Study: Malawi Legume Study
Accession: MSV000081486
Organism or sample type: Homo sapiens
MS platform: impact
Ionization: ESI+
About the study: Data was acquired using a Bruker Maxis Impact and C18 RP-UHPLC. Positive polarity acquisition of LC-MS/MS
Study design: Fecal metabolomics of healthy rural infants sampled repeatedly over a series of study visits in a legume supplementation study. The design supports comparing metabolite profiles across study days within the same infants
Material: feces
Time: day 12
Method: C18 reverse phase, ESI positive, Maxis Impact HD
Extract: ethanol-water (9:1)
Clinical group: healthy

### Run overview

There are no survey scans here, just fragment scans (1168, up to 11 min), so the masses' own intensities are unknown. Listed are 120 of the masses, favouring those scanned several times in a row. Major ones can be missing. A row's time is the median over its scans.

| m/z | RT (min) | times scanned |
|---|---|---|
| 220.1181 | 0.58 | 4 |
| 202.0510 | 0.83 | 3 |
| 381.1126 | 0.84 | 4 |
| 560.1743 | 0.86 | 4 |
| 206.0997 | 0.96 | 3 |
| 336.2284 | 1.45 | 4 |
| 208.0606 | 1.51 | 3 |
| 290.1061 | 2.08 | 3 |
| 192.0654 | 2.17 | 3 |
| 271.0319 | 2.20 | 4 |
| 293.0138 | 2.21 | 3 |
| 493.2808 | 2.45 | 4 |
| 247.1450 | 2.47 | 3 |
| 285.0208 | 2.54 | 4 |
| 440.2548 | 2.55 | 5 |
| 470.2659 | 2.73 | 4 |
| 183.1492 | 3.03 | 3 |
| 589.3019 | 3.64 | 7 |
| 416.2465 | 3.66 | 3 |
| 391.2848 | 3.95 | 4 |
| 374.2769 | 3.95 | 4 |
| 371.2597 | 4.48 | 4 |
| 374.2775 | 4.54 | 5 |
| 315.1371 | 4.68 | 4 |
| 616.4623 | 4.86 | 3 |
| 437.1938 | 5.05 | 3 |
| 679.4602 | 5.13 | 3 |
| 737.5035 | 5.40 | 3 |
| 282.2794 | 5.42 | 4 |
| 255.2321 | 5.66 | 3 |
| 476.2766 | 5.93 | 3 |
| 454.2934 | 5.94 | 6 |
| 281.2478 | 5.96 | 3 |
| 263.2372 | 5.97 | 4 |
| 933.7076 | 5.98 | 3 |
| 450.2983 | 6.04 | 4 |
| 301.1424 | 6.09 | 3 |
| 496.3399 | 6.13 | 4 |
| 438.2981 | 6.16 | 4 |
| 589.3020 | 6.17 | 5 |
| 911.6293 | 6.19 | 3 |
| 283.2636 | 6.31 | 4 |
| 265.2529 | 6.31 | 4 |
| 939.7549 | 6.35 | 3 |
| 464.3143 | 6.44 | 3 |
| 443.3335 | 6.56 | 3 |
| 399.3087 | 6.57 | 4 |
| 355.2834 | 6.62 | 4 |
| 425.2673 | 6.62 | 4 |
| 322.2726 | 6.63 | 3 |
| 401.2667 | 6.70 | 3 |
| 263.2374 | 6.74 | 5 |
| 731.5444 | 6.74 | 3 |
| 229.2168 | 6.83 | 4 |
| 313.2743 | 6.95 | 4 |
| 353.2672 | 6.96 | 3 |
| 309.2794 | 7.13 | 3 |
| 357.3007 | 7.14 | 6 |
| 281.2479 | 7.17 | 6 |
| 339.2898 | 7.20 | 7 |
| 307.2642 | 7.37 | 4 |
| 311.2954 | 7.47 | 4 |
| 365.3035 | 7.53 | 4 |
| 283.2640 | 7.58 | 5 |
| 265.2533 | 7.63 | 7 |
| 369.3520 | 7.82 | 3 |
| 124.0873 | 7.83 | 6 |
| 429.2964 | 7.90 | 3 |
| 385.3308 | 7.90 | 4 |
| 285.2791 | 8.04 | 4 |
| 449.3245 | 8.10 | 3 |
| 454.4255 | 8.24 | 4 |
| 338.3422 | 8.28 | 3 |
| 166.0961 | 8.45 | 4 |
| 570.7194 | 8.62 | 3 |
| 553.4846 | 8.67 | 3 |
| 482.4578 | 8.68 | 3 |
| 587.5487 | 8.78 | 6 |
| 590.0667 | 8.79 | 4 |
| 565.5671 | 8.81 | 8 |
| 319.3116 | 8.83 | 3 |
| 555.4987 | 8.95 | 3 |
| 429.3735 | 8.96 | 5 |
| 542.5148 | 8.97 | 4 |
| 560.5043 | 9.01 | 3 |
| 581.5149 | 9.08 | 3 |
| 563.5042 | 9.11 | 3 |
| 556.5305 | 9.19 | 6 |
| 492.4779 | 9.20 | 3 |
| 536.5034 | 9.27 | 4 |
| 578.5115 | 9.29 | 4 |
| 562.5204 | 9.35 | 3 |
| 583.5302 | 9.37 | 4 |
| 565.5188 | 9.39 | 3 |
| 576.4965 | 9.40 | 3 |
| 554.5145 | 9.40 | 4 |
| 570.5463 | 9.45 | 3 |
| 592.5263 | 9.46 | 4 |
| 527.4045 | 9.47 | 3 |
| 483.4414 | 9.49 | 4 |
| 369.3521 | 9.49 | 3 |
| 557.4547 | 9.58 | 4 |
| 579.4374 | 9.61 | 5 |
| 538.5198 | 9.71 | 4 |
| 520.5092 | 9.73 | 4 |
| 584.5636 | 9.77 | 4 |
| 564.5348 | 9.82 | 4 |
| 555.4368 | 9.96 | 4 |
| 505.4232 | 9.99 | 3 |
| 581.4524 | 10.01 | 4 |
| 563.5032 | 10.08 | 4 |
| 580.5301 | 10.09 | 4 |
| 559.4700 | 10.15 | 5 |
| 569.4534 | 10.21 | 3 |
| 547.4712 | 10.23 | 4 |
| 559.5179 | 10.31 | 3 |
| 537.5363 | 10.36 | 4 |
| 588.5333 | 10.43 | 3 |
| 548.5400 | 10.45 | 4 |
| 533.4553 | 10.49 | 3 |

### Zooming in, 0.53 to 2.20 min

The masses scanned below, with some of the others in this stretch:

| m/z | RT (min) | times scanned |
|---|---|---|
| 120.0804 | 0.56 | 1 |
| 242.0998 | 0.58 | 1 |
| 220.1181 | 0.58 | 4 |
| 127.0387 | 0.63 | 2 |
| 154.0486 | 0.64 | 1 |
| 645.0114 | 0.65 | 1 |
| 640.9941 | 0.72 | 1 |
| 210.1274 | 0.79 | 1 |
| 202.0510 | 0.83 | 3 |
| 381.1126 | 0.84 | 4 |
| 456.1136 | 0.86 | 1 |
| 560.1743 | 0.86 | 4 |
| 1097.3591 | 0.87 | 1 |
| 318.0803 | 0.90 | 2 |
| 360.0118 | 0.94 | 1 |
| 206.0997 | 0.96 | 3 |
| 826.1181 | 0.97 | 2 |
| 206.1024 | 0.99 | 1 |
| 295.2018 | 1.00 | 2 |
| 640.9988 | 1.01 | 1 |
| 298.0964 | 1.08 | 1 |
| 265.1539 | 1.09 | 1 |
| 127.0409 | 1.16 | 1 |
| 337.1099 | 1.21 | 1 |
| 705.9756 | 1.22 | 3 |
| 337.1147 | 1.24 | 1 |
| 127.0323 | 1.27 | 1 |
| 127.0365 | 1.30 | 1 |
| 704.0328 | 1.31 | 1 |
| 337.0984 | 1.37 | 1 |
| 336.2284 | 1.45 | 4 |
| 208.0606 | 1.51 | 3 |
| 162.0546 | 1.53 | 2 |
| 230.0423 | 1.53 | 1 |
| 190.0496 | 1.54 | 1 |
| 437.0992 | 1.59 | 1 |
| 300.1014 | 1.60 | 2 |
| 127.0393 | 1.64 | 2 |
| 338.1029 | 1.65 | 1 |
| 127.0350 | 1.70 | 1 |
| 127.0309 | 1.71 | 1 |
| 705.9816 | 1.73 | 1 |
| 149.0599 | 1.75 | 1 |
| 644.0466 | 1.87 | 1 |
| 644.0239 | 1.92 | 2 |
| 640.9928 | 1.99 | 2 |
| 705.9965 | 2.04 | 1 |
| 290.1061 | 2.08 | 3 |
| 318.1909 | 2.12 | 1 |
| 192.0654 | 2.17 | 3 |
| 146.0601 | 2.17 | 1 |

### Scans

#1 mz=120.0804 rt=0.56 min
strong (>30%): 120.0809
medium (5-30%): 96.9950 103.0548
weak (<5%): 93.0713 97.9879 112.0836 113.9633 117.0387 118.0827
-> Ion formula C8H10N+; adduct and structure open. A better scan would help confirm this.

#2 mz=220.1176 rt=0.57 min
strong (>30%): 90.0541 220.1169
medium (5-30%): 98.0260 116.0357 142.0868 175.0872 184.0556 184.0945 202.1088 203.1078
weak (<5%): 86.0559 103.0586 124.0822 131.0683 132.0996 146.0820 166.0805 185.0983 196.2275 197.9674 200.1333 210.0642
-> [M+H]+ of C9H17NO5; best candidate, uncertain: pantothenic acid, CC(C)(CO)C(O)C(=O)NCCC(=O)O.

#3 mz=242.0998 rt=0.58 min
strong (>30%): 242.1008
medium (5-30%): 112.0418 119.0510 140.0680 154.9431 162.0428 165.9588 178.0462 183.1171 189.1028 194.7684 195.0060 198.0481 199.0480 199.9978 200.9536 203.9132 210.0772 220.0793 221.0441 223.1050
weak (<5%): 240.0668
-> Comes out with scan 2, and the two masses fit one molecule, C9H17NO5, as [M+H]+ there and [M+Na]+ here. The ion is then C9H17NNaO5+.

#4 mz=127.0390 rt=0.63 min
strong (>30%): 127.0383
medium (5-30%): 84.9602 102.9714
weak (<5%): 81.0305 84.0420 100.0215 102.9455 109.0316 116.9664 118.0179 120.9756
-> Ion formula probably C6H7O3+. A better scan would help confirm this.

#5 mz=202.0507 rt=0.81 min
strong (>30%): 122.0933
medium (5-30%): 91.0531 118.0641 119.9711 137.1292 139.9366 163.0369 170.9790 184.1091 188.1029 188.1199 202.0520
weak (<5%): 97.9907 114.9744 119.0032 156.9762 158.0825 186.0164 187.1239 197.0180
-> [M+Na]+ of C6H13NO3S, probably Cyclamate, O=S(=O)(O)NC1CCCCC1. (p = 0.79).
Ranked candidates for C6H13NO3S [M+Na]+:
Cyclamate, O=S(=O)(O)NC1CCCCC1 (0.79)
none of these (0.21)
Annotated peaks:
202.0520 C6H13NNaO3S+ (precursor)
122.0933 C6H13NNa+ (SO3 lost)

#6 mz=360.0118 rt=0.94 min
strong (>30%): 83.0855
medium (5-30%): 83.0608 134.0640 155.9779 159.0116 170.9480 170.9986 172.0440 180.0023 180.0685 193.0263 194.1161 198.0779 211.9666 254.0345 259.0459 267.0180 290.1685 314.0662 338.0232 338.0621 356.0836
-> Fragments with one fitting formula: 83.0855 C6H11+, 83.0608 C4H7N2+.

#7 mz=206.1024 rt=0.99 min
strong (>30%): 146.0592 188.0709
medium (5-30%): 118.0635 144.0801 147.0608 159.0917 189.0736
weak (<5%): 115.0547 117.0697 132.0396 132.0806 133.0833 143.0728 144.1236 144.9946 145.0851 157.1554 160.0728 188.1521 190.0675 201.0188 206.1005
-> Fragments with one fitting formula: 144.0801 C10H10N+.

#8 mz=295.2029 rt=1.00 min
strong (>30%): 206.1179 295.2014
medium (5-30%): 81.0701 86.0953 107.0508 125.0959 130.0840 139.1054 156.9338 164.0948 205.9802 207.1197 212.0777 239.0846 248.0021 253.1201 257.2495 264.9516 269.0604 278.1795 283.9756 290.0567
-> Ion formula probably C16H27N2O3+. A better scan would help confirm this.

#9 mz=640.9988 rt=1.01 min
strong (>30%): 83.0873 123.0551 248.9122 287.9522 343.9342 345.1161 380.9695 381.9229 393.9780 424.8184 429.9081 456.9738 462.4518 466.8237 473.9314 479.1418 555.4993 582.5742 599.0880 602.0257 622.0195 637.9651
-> Likely inorganic or metal-containing ion. (p = 0.65)

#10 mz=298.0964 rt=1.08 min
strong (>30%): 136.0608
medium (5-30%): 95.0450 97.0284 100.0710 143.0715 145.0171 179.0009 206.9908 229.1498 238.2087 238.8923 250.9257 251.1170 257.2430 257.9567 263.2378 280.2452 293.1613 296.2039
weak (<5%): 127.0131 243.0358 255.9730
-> Tentatively 5'-methylthioadenosine, CSCC1OC(n2cnc3c(N)ncnc32)C(O)C1O or a related isomer (C11H15N5O3S, [M+H]+). A better scan would help confirm this. (p = 0.65).
Ranked candidates for C11H15N5O3S [M+H]+:
5'-methylthioadenosine, CSCC1OC(n2cnc3c(N)ncnc32)C(O)C1O (0.21)
none of these (0.79)
Annotated peaks:
136.0608 C5H6N5+ (C6H10O3S lost)
127.0131 C4H3N2O3+ (C7H13N3S lost)
97.0284 C5H5O2+

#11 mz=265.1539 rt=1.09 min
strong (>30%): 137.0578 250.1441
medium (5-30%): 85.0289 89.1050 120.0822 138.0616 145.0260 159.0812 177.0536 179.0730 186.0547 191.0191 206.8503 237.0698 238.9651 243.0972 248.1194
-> Ion formula C14H21N2O3+; adduct and structure open. A better scan would help confirm this. Much of the strong signal is not assigned to this ion.

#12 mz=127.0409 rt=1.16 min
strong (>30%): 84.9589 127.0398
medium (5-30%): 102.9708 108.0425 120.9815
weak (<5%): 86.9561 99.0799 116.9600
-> Likely inorganic or metal-containing ion. A better scan would help confirm this. (p = 0.78)

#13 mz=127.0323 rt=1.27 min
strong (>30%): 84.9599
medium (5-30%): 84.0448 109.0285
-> Likely inorganic or metal-containing ion. A better scan would help confirm this. (p = 0.75)

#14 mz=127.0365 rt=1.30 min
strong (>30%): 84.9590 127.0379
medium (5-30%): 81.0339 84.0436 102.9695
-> Likely inorganic or metal-containing ion. A better scan would help confirm this. (p = 0.72)

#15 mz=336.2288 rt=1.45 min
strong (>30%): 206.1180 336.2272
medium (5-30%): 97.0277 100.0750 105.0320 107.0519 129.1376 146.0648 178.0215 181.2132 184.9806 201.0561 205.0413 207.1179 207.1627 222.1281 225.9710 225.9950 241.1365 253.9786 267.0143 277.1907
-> Ion formula C18H30N3O3+; adduct and structure open. A better scan would help confirm this.

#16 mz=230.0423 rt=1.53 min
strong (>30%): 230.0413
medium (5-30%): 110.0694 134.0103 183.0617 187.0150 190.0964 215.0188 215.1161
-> Ion formula probably C10H9NNaO4+. This ion alone may not settle the call.

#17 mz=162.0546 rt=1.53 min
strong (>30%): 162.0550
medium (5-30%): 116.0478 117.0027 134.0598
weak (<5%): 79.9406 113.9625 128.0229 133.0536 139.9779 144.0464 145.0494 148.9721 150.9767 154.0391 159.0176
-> Ion formula probably C9H8NO2+. Possibly formed in the source.

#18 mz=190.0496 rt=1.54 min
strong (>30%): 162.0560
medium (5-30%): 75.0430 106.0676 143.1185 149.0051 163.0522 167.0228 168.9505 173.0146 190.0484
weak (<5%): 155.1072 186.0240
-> Ion formula C10H8NO3+; adduct and structure open. A better scan would help confirm this.

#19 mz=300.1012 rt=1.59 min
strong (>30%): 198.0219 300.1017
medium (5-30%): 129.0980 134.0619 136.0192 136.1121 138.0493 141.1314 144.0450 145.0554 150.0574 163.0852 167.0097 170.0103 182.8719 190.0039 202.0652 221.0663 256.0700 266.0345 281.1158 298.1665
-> Ion formula probably C12H18N3O4S+. A better scan would help confirm this. (p = 0.70).
Ranked candidates for C12H17N3O4S [M+H]+:
Imipenem, CC(O)C1C(=O)N2C(C(=O)O)=C(SCCNC=N)CC12 (0.21)
none of these (0.79)
Annotated peaks:
300.1017 C12H18N3O4S+ (precursor)
198.0219 C8H8NO3S+ (C4H10N2O lost)
150.0574 C5H12NO2S+ (C7H6N2O2 lost)
144.0450 C9H6NO+
136.1121 C9H14N+ (C3H4N2O4S lost)

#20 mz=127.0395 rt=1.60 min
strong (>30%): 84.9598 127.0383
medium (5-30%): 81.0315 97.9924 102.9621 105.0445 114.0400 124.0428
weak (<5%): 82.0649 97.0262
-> Ion formula probably C6H7O3+. A better scan would help confirm this.

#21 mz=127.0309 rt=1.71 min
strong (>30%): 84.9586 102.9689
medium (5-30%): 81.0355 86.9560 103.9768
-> Likely inorganic or metal-containing ion. A better scan would help confirm this. (p = 0.76)

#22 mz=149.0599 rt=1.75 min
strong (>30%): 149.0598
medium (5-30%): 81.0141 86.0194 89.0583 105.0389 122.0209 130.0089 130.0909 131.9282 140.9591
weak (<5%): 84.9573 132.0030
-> Ion C9H9O2+, likely [M+H]+ of C9H8O2; structure open.

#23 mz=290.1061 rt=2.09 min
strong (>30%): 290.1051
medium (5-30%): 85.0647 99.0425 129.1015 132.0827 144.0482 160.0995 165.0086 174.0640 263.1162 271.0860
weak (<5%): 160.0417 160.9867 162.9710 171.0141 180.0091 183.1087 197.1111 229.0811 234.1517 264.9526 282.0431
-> Precursor loses C6H10O4 to 144.0482. Fragments with one fitting formula: 85.0647 C5H9O+.

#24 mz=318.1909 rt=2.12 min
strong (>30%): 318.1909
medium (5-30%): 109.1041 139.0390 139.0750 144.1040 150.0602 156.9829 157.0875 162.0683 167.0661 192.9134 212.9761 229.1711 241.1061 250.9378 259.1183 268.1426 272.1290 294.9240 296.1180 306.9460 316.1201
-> Ion formula C15H28NO6+; adduct and structure open. A better scan would help confirm this.

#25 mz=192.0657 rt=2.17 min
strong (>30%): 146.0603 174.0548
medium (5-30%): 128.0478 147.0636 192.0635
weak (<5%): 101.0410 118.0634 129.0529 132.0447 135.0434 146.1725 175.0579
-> [M+H]+ of C10H9NO3, probably (2-oxo-2,3-dihydro-1H-indol-3-yl)acetic acid, O=C(O)CC1C(O)=Nc2ccccc21. (p = 0.78). Likely class: Indoles and derivatives.
Ranked candidates for C10H9NO3 [M+H]+:
(2-oxo-2,3-dihydro-1H-indol-3-yl)acetic acid, O=C(O)CC1C(O)=Nc2ccccc21 (0.78)
4-hydroxy-1,2-dihydroquinoline-2-carboxylic acid, O=C(O)C1C=C(O)c2ccccc2N1 (0.03)
none of these (0.19)
Annotated peaks:
192.0635 C10H10NO3+ (precursor)
174.0548 C10H8NO2+ (H2O lost)
146.0603 C9H8NO+ (CH2O2 lost)

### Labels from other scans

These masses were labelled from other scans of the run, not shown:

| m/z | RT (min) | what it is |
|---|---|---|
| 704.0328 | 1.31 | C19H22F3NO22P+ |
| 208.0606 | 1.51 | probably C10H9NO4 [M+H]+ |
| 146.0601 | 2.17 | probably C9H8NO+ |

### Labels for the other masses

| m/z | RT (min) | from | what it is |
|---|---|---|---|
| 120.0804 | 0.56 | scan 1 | probably C8H10N+ |
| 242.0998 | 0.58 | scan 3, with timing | probably [M+Na]+ of the molecule that gives 220.1181 (tentatively pantothenic acid) |
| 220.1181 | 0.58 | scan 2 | tentatively pantothenic acid, C9H17NO5 [M+H]+ |
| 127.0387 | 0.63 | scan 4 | tentatively C6H7O3+ |
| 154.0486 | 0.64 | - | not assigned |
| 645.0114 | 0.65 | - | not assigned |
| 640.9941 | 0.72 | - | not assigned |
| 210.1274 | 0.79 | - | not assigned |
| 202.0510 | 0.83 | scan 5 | likely Cyclamate, C6H13NO3S [M+Na]+ |
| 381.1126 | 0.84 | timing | probably [2M+Na]+ of the molecule that gives 202.0510 (likely Cyclamate) |
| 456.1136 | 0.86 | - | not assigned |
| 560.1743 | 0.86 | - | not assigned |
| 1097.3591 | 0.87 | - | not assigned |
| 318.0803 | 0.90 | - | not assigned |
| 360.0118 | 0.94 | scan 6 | not assigned |
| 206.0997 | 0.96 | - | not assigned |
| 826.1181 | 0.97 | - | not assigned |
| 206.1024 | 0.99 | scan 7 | not assigned |
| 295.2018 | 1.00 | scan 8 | tentatively C16H27N2O3+ |
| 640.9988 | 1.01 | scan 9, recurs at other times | probably an inorganic or metal-containing ion (perhaps background, or a peak's tail) |
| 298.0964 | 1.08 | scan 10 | tentatively 5'-methylthioadenosine or an isomer, C11H15N5O3S [M+H]+ |
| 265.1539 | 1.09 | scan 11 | probably C14H21N2O3+ (the spectrum may be mixed) |
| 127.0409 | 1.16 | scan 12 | probably an inorganic or metal-containing ion |
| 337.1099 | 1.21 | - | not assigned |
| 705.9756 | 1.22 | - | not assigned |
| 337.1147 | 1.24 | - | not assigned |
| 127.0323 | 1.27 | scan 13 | probably an inorganic or metal-containing ion |
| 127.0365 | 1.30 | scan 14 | probably an inorganic or metal-containing ion |
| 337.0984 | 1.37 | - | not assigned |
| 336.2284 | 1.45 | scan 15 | probably C18H30N3O3+ |
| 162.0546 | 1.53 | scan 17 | tentatively C9H8NO2+ |
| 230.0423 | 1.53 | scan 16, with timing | probably [M+Na]+ of the molecule that gives 208.0606 (C10H9NO4) |
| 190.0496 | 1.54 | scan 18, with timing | probably [M+H-H2O]+ of the molecule that gives 208.0606 (C10H9NO4) |
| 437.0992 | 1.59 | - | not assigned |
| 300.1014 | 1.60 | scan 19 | tentatively C12H18N3O4S+ |
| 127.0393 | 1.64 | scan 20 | tentatively C6H7O3+ |
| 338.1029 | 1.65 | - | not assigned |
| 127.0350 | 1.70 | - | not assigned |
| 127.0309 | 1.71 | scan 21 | probably an inorganic or metal-containing ion |
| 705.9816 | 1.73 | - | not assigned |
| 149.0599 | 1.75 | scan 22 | probably C9H8O2 [M+H]+ |
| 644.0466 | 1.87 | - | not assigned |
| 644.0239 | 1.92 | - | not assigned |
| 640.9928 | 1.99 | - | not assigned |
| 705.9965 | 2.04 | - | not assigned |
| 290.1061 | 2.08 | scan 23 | not assigned |
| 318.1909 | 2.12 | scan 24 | probably C15H28NO6+ |
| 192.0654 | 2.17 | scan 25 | likely (2-oxo-2,3-dihydro-1H-indol-3-yl)acetic acid, C10H9NO3 [M+H]+ |

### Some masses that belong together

- At 0.58 min, 2 masses probably come from one molecule, tentatively pantothenic acid (C9H17NO5): 220.1181 [M+H]+ and 242.0998 [M+Na]+.
- At 0.83 min, 2 masses probably come from one molecule, likely Cyclamate (C6H13NO3S): 202.0510 [M+Na]+ and 381.1126 [2M+Na]+.
- At 1.51 min, 3 masses probably come from one molecule, C10H9NO4: 208.0606 [M+H]+, 230.0423 [M+Na]+ and 190.0496 [M+H-H2O]+.